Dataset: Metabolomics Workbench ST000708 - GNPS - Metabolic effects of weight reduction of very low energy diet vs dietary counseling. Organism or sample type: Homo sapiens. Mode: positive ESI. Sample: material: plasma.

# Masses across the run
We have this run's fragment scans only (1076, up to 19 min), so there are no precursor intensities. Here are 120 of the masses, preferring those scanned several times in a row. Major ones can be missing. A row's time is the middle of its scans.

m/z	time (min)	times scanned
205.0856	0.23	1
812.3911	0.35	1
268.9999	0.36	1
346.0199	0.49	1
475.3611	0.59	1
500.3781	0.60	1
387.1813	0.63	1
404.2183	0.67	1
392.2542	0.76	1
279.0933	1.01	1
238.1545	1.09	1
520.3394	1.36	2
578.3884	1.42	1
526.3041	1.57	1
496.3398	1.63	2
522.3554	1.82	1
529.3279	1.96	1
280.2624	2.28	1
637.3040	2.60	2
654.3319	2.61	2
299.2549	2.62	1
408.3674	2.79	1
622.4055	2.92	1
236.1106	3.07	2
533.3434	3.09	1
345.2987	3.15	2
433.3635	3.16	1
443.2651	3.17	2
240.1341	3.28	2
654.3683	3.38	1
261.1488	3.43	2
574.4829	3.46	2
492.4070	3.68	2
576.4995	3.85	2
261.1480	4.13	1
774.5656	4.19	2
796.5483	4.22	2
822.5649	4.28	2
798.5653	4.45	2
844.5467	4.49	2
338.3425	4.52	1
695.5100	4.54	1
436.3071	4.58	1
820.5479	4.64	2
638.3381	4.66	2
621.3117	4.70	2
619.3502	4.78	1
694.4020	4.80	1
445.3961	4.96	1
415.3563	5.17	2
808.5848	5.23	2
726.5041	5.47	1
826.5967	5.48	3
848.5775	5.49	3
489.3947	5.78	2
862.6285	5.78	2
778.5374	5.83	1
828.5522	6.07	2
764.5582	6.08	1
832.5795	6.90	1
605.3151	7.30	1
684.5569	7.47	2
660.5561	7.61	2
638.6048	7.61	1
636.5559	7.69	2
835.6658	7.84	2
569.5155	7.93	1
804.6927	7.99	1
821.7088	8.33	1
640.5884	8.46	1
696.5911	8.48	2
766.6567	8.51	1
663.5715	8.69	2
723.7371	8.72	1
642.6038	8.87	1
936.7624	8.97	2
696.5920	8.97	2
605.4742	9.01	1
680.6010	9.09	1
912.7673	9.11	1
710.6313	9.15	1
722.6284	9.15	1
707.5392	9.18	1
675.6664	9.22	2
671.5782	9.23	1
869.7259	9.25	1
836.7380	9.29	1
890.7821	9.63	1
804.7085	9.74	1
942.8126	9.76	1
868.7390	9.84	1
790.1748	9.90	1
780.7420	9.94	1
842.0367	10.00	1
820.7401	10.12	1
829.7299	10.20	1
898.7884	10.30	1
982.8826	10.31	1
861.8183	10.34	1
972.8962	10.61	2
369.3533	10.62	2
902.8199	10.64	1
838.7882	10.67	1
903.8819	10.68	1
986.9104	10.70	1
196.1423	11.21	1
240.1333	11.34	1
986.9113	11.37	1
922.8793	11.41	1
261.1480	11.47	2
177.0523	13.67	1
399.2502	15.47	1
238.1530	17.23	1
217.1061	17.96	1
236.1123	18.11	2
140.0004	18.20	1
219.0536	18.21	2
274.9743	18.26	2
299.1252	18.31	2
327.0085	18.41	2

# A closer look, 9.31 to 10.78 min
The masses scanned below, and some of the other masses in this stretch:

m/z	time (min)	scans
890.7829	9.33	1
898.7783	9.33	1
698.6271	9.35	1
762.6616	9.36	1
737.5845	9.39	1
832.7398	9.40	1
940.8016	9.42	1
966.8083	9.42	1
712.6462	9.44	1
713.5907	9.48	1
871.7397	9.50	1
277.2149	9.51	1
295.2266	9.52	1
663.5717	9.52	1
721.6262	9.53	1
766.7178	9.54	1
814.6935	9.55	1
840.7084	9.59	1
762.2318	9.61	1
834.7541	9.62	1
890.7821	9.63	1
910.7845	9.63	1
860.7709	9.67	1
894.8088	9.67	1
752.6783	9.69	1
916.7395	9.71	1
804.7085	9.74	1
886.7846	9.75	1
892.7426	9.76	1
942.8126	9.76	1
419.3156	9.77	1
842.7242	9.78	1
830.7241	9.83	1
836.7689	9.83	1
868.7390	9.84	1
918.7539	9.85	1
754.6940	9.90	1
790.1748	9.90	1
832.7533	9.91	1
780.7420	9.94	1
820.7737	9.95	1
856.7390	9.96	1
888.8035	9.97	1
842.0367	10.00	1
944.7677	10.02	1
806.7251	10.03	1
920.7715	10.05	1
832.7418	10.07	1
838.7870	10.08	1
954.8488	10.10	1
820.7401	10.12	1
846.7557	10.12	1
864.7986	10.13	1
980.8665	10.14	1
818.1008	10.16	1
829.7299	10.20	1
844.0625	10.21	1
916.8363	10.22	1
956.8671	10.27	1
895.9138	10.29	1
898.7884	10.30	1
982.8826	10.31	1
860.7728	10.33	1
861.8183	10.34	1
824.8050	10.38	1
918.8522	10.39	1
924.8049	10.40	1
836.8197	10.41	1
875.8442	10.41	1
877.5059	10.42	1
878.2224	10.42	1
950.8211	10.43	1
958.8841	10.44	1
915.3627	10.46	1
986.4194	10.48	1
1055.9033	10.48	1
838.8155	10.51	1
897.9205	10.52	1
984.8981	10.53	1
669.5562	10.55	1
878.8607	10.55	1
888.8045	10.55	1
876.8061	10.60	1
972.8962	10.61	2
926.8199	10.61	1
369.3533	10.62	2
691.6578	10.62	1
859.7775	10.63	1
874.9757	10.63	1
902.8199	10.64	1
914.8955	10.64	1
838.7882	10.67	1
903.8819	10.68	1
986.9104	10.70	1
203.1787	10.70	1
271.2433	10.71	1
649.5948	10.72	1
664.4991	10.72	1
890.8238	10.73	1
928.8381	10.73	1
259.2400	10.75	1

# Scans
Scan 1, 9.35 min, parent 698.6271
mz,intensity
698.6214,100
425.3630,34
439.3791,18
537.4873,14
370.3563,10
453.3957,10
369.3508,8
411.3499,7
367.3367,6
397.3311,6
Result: [M+NH4]+ of TG 39:0, C42H80O6 (rule-based lipid annotation).
Peak formulas, by exact mass:
  367.3367 = C27H43+
  369.3508 = C27H45+
  370.3563 = C27H46+•
  397.3311 = C24H45O4+
  425.3630 = C26H49O4+
  439.3791 = C27H51O4+
  453.3957 = C28H53O4+
  537.4873 = C34H65O4+
  698.6214 = C42H84NO6+ (precursor)

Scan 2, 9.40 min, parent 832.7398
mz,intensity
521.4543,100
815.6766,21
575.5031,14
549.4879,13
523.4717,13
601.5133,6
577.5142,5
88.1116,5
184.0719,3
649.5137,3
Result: Likely formula C52H94O6 ([M+NH4]+, ion C52H98NO6+).
Peak formulas, by exact mass:
  521.4543 = C33H61O4+
  523.4717 = C33H63O4+
  549.4879 = C35H65O4+
  575.5031 = C37H67O4+
  577.5142 = C37H69O4+
  601.5133 = C39H69O4+

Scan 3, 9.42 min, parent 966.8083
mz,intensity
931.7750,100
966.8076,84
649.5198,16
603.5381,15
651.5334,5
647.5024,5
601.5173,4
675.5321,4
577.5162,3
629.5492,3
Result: Ion formula probably C61H106NO7+. What was isolated is the M+2 isotope of that ion.

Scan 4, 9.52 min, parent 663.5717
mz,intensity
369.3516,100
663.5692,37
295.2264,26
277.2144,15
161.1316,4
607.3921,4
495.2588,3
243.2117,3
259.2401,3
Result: Likely formula C45H74O3 ([M+H]+, ion C45H75O3+).
Peak formulas, by exact mass:
  277.2144 = C18H29O2+
  295.2264 = C18H31O3+
  369.3516 = C27H45+
  663.5692 = C45H75O3+ (precursor)
Chance of each structure for C45H74O3 [M+H]+:
  14% CCCCCc1oc(CCCCCCC(=O)OC2CCC3(C)C(=CCC4C3CCC3(C)C(C(C)CCCC(C)C)CCC43)C2)c(C)c1C
  86% none of these

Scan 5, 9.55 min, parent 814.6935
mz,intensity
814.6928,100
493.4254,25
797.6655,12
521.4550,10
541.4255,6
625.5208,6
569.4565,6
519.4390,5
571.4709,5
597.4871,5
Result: triacylglycerol; TG 48:5; C51H88O6; [M+NH4]+.
Peak formulas, by exact mass:
  493.4254 = C31H57O4+
  519.4390 = C33H59O4+
  521.4550 = C33H61O4+
  541.4255 = C35H57O4+
  569.4565 = C37H61O4+
  571.4709 = C37H63O4+
  597.4871 = C39H65O4+
  625.5208 = C41H69O4+
  797.6655 = C51H89O6+
  814.6928 = C51H92NO6+ (precursor)

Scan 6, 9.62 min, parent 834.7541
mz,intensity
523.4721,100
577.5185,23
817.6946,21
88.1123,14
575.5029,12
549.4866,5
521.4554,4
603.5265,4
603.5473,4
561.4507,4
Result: Ion formula probably C52H100NO6+.
Peak formulas, by exact mass:
  521.4554 = C33H61O4+
  523.4721 = C33H63O4+
  549.4866 = C35H65O4+
  575.5029 = C37H67O4+
  577.5185 = C37H69O4+

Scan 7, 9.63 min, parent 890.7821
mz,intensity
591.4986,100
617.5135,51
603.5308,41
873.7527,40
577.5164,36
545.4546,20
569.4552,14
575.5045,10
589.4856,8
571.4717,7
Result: Ion formula probably C55H104NO7+.
Peak formulas, by exact mass:
  545.4546 = C35H61O4+
  575.5045 = C37H67O4+
  577.5164 = C37H69O4+
  591.4986 = C37H67O5+
  603.5308 = C39H71O4+
  617.5135 = C39H69O5+
  873.7527 = C55H101O7+

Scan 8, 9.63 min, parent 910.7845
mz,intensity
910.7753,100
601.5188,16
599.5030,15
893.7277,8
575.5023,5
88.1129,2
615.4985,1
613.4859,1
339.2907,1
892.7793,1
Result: Likely formula C58H100O6 ([M+NH4]+, ion C58H104NO6+).
Peak formulas, by exact mass:
  575.5023 = C37H67O4+
  599.5030 = C39H67O4+
  601.5188 = C39H69O4+
  615.4985 = C39H67O5+
  892.7793 = C58H102NO5+
  910.7753 = C58H104NO6+ (precursor)

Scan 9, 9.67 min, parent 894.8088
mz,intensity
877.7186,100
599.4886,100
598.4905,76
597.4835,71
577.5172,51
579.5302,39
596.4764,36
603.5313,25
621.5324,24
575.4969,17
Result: Ion formula probably C55H108NO7+. This scan alone may not settle the call.

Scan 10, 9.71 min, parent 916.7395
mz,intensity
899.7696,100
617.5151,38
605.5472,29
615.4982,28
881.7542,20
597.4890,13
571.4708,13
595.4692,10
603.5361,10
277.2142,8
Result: Ion formula C59H98NO6+; adduct and structure open.
Peak formulas, by exact mass:
  277.2142 = C18H29O2+
  571.4708 = C37H63O4+
  595.4692 = C39H63O4+
  605.5472 = C39H73O4+
  615.4982 = C39H67O5+

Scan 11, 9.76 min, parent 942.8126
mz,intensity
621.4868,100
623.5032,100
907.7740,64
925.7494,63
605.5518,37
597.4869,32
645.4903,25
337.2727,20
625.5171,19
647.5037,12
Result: Ion formula probably C59H108NO7+.

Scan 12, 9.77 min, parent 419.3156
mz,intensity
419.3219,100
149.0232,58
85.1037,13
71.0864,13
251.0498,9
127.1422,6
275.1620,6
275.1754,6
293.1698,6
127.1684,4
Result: Ranked ion formulas (unconfirmed): C26H43O4+, score 0.53. The first would be C26H42O4 as [M+H]+. Assuming C26H43O4+: assigned product ions: 275.1620 C17H23O3+, 149.0232 C8H5O3+, 71.0864 C5H11+. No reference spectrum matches.

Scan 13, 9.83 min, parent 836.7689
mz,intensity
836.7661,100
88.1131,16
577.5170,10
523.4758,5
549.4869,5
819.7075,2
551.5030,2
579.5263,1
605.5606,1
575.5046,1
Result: Ion formula C52H102NO6+; adduct and structure open. This scan alone may not settle the call.

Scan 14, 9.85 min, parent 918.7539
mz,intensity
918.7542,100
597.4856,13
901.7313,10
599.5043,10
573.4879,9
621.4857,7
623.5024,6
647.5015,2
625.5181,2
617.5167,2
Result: Ion formula C59H100NO6+; adduct and structure open. Class: Glycerolipids.
Peak formulas, by exact mass:
  573.4879 = C37H65O4+
  597.4856 = C39H65O4+
  621.4857 = C41H65O4+
  623.5024 = C41H67O4+
  625.5181 = C41H69O4+
  647.5015 = C43H67O4+
  901.7313 = C59H97O6+
  918.7542 = C59H100NO6+ (precursor)

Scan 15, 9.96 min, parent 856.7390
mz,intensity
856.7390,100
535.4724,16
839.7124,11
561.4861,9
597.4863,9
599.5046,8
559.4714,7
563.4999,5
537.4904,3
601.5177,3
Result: Ion formula C54H98NO6+; adduct and structure open. Class: Glycerolipids.
Peak formulas, by exact mass:
  535.4724 = C34H63O4+
  537.4904 = C37H63NO+•
  559.4714 = C36H63O4+
  561.4861 = C36H65O4+
  563.4999 = C36H67O4+
  597.4863 = C39H65O4+
  599.5046 = C39H67O4+
  601.5177 = C39H69O4+
  839.7124 = C54H95O6+
  856.7390 = C54H98NO6+ (precursor)

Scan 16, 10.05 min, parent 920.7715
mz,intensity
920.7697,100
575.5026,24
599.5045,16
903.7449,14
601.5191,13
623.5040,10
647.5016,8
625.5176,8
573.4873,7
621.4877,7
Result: Ion formula C59H102NO6+; adduct and structure open.
Peak formulas, by exact mass:
  573.4873 = C37H65O4+
  575.5026 = C37H67O4+
  601.5191 = C39H69O4+
  621.4877 = C41H65O4+
  623.5040 = C41H67O4+
  625.5176 = C41H69O4+
  647.5016 = C43H67O4+
  903.7449 = C59H99O6+
  920.7697 = C59H102NO6+ (precursor)

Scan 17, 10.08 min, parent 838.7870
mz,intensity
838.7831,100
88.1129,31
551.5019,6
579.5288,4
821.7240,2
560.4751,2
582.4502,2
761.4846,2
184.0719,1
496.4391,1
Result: Ion formula C52H104NO6+; adduct and structure open.
Peak formulas, by exact mass:
  551.5019 = C35H67O4+
  579.5288 = C37H71O4+
  838.7831 = C52H104NO6+ (precursor)

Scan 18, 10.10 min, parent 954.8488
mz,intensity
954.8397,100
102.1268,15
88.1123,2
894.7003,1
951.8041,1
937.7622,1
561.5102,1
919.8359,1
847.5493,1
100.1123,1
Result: Ion formula probably C61H112NO6+.

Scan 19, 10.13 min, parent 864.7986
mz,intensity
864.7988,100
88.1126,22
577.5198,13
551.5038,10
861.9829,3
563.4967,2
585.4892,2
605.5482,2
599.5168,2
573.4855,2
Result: Ion formula C54H106NO6+; adduct and structure open. Class: Glycerolipids.
Peak formulas, by exact mass:
  551.5038 = C35H67O4+
  577.5198 = C37H69O4+
  605.5482 = C39H73O4+
  864.7988 = C54H106NO6+ (precursor)

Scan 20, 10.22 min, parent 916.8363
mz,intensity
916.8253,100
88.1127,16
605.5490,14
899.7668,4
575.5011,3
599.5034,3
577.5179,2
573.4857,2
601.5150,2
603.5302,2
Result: Ion formula C58H110NO6+; adduct and structure open.
Peak formulas, by exact mass:
  573.4857 = C37H65O4+
  575.5011 = C37H67O4+
  577.5179 = C37H69O4+
  601.5150 = C39H69O4+
  603.5302 = C39H71O4+
  605.5490 = C39H73O4+
  916.8253 = C58H110NO6+ (precursor)

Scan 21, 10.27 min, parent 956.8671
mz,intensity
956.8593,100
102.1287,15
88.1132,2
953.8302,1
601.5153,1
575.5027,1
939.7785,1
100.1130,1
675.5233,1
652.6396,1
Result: Ion formula probably C61H114NO6+. This scan alone may not settle the call.

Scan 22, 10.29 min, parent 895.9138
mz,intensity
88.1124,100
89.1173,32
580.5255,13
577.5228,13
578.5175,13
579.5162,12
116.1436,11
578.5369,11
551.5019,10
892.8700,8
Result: Small ions: 116.1436 C7H18N+, 88.1124 C5H14N+. Formula: undetermined. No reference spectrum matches.

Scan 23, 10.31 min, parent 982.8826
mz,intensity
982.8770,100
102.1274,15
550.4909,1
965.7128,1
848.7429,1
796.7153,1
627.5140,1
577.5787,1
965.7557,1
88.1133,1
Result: Ion formula probably C63H116NO6+. This scan alone may not settle the call.
Peak formulas, by exact mass:
  796.7153 = C52H94NO4+
  982.8770 = C63H116NO6+ (precursor)

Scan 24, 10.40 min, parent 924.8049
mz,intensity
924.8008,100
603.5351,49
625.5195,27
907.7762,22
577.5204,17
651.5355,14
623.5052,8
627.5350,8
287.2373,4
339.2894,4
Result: Ion formula C59H106NO6+; adduct and structure open. Class: Glycerolipids.
Peak formulas, by exact mass:
  287.2373 = C20H31O+
  339.2894 = C21H39O3+
  603.5351 = C39H71O4+
  623.5052 = C41H67O4+
  625.5195 = C41H69O4+
  627.5350 = C41H71O4+
  651.5355 = C43H71O4+
  907.7762 = C59H103O6+
  924.8008 = C59H106NO6+ (precursor)

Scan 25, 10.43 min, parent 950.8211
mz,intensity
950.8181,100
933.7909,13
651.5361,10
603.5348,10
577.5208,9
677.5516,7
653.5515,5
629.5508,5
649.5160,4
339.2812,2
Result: Ion formula C61H108NO6+; adduct and structure open. Class: Glycerolipids.
Peak formulas, by exact mass:
  603.5348 = C39H71O4+
  629.5508 = C41H73O4+
  649.5160 = C43H69O4+
  651.5361 = C43H71O4+
  653.5515 = C43H73O4+
  677.5516 = C45H73O4+
  933.7909 = C61H105O6+
  950.8181 = C61H108NO6+ (precursor)

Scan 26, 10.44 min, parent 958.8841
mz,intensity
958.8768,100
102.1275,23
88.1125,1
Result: Ion formula probably C61H116NO6+. This scan alone may not settle the call.

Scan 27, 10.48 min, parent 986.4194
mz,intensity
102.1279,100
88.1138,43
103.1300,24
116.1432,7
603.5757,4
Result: Small ions: 116.1432 C7H18N+, 102.1279 C6H16N+. Formula: undetermined. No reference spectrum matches.

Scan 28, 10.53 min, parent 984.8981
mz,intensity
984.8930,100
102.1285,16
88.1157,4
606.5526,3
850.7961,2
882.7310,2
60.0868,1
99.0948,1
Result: Ion formula probably C63H118NO6+. This scan alone may not settle the call.
Peak formulas, by exact mass:
  850.7961 = C57H104NO3+
  984.8930 = C63H118NO6+ (precursor)

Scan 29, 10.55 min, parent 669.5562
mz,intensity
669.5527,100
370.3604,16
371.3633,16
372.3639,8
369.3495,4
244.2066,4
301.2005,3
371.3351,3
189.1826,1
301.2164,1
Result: Tentatively the lipid CE 18:3 (C45H74O2, [M+Na]+). This ion alone may not settle the call.
Peak formulas, by exact mass:
  301.2164 = C20H29O2+
  370.3604 = C27H46+•
  669.5527 = C45H74NaO2+ (precursor)

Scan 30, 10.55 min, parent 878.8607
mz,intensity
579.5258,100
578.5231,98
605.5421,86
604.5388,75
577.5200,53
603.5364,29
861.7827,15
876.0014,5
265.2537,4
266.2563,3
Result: Ion formula probably C56H112NO5+.

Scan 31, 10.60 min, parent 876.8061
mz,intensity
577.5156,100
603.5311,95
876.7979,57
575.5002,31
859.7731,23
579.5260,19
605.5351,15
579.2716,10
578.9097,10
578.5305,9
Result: triacylglycerol; TG 52:2; C55H102O6; [M+NH4]+. Sum composition; the individual chains are not resolved.
Peak formulas, by exact mass:
  575.5002 = C37H67O4+
  577.5156 = C37H69O4+
  603.5311 = C39H71O4+
  605.5351 = C38H71NO4+•
  859.7731 = C55H103O6+
  876.7979 = C55H106NO6+ (precursor)

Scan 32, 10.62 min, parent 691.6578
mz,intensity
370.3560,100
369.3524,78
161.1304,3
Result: Ranked ion formulas (unconfirmed): C45H87O4+, score 0.52. The first would be C45H86O4 as [M+H]+. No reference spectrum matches.

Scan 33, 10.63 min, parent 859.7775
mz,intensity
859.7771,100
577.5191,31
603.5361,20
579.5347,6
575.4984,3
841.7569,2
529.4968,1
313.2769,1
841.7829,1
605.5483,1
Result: Comes out with scan 31, and the two masses fit one molecule, C55H102O6, as [M+NH4]+ there and [M+H]+ here. So this ion is probably C55H103O6+.
Peak formulas, by exact mass:
  529.4968 = C36H65O2+
  575.4984 = C37H67O4+
  577.5191 = C37H69O4+
  579.5347 = C37H71O4+
  603.5361 = C39H71O4+
  841.7569 = C55H101O5+
  859.7771 = C55H103O6+ (precursor)

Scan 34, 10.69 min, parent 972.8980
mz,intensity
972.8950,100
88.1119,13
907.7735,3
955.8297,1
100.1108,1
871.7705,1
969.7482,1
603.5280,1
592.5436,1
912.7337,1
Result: Ion formula probably C62H118NO6+.
Peak formulas, by exact mass:
  603.5280 = C39H71O4+
  871.7705 = C56H103O6+
  972.8950 = C62H118NO6+ (precursor)

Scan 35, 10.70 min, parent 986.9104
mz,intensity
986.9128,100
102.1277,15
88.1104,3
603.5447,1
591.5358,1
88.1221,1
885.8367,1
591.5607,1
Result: Ion formula probably C63H120NO6+.
Peak formulas, by exact mass:
  591.5358 = C38H71O4+
  885.8367 = C62H109O2+
  986.9128 = C63H120NO6+ (precursor)

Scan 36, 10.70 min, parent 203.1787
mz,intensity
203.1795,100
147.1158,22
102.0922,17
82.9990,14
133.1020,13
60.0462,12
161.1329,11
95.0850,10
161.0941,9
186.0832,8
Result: Ion formula probably C15H23+.

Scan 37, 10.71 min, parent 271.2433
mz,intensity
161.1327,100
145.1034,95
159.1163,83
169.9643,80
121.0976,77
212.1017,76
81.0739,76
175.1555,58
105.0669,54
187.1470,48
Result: Small ions: 161.1327 C12H17+, 159.1163 C12H15+. Formula: undetermined. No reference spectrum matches.

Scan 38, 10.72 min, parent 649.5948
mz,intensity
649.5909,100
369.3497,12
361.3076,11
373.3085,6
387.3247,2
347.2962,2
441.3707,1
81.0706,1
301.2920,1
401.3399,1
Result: Tentatively the lipid CE 18:2 (C45H76O2, [M+H]+).
Peak formulas, by exact mass:
  81.0706 = C6H9+
  361.3076 = C24H41O2+
  369.3497 = C27H45+
  373.3085 = C25H41O2+
  387.3247 = C26H43O2+
  401.3399 = C27H45O2+
  441.3707 = C30H49O2+
  649.5909 = C45H77O2+ (precursor)

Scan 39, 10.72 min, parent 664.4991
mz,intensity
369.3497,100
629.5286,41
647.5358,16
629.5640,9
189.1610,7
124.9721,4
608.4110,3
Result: Ion formula probably C39H70NO5S+. This scan alone may not settle the call.
Peak formulas, by exact mass:
  369.3497 = C27H45+

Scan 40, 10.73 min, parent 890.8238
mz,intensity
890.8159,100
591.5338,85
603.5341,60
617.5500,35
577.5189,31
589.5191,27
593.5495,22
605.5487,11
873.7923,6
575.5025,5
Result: Likely formula C56H104O6 ([M+NH4]+, ion C56H108NO6+). Class: Glycerolipids.
Peak formulas, by exact mass:
  575.5025 = C37H67O4+
  577.5189 = C37H69O4+
  589.5191 = C38H69O4+
  591.5338 = C38H71O4+
  593.5495 = C38H73O4+
  603.5341 = C39H71O4+
  605.5487 = C39H73O4+
  617.5500 = C40H73O4+
  873.7923 = C56H105O6+
  890.8159 = C56H108NO6+ (precursor)

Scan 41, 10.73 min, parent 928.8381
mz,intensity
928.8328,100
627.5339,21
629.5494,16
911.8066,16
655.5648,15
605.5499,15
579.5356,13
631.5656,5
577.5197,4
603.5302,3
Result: Ion formula C59H110NO6+; adduct and structure open. Class: Glycerolipids.
Peak formulas, by exact mass:
  577.5197 = C37H69O4+
  603.5302 = C39H71O4+
  605.5499 = C39H73O4+
  627.5339 = C41H71O4+
  629.5494 = C41H73O4+
  631.5656 = C41H75O4+
  655.5648 = C43H75O4+
  911.8066 = C59H107O6+
  928.8328 = C59H110NO6+ (precursor)

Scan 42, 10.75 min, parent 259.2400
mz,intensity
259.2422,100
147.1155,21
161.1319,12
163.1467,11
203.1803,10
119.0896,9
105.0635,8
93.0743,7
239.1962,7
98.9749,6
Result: Small ions: 161.1319 C12H17+. Formula: undetermined. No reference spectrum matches.

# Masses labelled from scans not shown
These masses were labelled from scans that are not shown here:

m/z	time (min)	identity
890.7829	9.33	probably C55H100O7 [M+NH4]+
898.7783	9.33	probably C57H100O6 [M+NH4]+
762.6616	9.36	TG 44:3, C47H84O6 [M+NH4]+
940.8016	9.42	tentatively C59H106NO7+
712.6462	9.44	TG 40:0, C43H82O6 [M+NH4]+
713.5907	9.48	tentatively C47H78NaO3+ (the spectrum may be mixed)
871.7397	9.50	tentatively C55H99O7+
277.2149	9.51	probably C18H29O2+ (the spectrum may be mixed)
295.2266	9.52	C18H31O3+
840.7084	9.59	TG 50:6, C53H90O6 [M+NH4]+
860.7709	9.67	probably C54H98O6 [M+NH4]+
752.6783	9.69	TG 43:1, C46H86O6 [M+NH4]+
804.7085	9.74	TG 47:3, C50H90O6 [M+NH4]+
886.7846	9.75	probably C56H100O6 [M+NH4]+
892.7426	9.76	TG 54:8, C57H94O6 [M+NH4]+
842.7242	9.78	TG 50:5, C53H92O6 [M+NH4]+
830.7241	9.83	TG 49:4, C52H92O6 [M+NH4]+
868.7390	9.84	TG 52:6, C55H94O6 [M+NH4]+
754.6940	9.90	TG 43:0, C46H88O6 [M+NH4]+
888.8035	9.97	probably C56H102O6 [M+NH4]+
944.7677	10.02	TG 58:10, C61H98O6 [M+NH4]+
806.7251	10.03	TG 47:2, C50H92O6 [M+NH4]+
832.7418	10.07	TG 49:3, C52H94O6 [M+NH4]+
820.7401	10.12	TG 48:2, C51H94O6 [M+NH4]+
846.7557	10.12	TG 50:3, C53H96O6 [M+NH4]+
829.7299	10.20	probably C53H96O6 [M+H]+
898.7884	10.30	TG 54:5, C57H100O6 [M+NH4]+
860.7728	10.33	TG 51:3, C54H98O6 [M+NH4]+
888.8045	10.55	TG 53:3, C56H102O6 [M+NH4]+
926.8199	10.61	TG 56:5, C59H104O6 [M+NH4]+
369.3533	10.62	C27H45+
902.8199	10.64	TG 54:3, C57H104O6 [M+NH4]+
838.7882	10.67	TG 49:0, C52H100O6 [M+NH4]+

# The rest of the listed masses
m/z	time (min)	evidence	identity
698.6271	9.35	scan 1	TG 39:0, C42H80O6 [M+NH4]+
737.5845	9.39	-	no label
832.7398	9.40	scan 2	probably C52H94O6 [M+NH4]+
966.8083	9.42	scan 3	perhaps an isotope peak of C61H106NO7+
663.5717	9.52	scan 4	probably C45H74O3 [M+H]+
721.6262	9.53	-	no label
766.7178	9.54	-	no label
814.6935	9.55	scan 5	TG 48:5, C51H88O6 [M+NH4]+
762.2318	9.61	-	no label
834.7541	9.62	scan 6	tentatively C52H100NO6+
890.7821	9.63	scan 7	tentatively C55H104NO7+
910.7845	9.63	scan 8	probably C58H100O6 [M+NH4]+
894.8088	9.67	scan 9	tentatively C55H108NO7+
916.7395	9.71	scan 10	C59H98NO6+
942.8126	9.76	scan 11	tentatively C59H108NO7+
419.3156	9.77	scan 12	no label
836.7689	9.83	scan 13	probably C52H102NO6+
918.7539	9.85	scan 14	C59H100NO6+
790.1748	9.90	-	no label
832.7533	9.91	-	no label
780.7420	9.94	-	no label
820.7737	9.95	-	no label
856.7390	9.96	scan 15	C54H98NO6+
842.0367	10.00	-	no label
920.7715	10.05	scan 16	C59H102NO6+
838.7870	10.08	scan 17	C52H104NO6+
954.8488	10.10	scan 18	tentatively C61H112NO6+
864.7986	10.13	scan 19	C54H106NO6+
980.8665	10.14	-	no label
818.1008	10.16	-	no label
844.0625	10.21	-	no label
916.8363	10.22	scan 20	C58H110NO6+
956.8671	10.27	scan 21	tentatively C61H114NO6+
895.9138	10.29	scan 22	no label
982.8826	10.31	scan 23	tentatively C63H116NO6+
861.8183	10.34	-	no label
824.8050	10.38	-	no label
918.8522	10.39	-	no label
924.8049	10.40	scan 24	C59H106NO6+
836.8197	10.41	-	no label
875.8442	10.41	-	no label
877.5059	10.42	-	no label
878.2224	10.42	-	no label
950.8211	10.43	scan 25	C61H108NO6+
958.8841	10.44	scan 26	tentatively C61H116NO6+
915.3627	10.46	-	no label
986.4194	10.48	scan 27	no label
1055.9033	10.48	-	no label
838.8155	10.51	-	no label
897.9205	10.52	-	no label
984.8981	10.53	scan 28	tentatively C63H118NO6+
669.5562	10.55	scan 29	tentatively CE 18:3, C45H74O2 [M+Na]+
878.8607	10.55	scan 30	tentatively C56H112NO5+
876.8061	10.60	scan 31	TG 52:2, C55H102O6 [M+NH4]+
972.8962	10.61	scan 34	tentatively C62H118NO6+
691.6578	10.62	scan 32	no label
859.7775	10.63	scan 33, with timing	probably [M+H]+ of the molecule that gives 876.8061 (TG 52:2)
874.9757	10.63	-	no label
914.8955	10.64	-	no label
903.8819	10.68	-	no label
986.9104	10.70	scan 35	tentatively C63H120NO6+
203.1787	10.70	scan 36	tentatively C15H23+
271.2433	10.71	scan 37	no label
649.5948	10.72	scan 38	tentatively CE 18:2, C45H76O2 [M+H]+
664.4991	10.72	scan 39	tentatively C39H70NO5S+
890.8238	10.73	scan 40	probably C56H104O6 [M+NH4]+
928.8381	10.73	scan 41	C59H110NO6+
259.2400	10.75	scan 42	no label

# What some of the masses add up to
- At 10.60 min, 2 masses probably come from one molecule, TG 52:2 (C55H102O6): 876.8061 [M+NH4]+ and 859.7775 [M+H]+.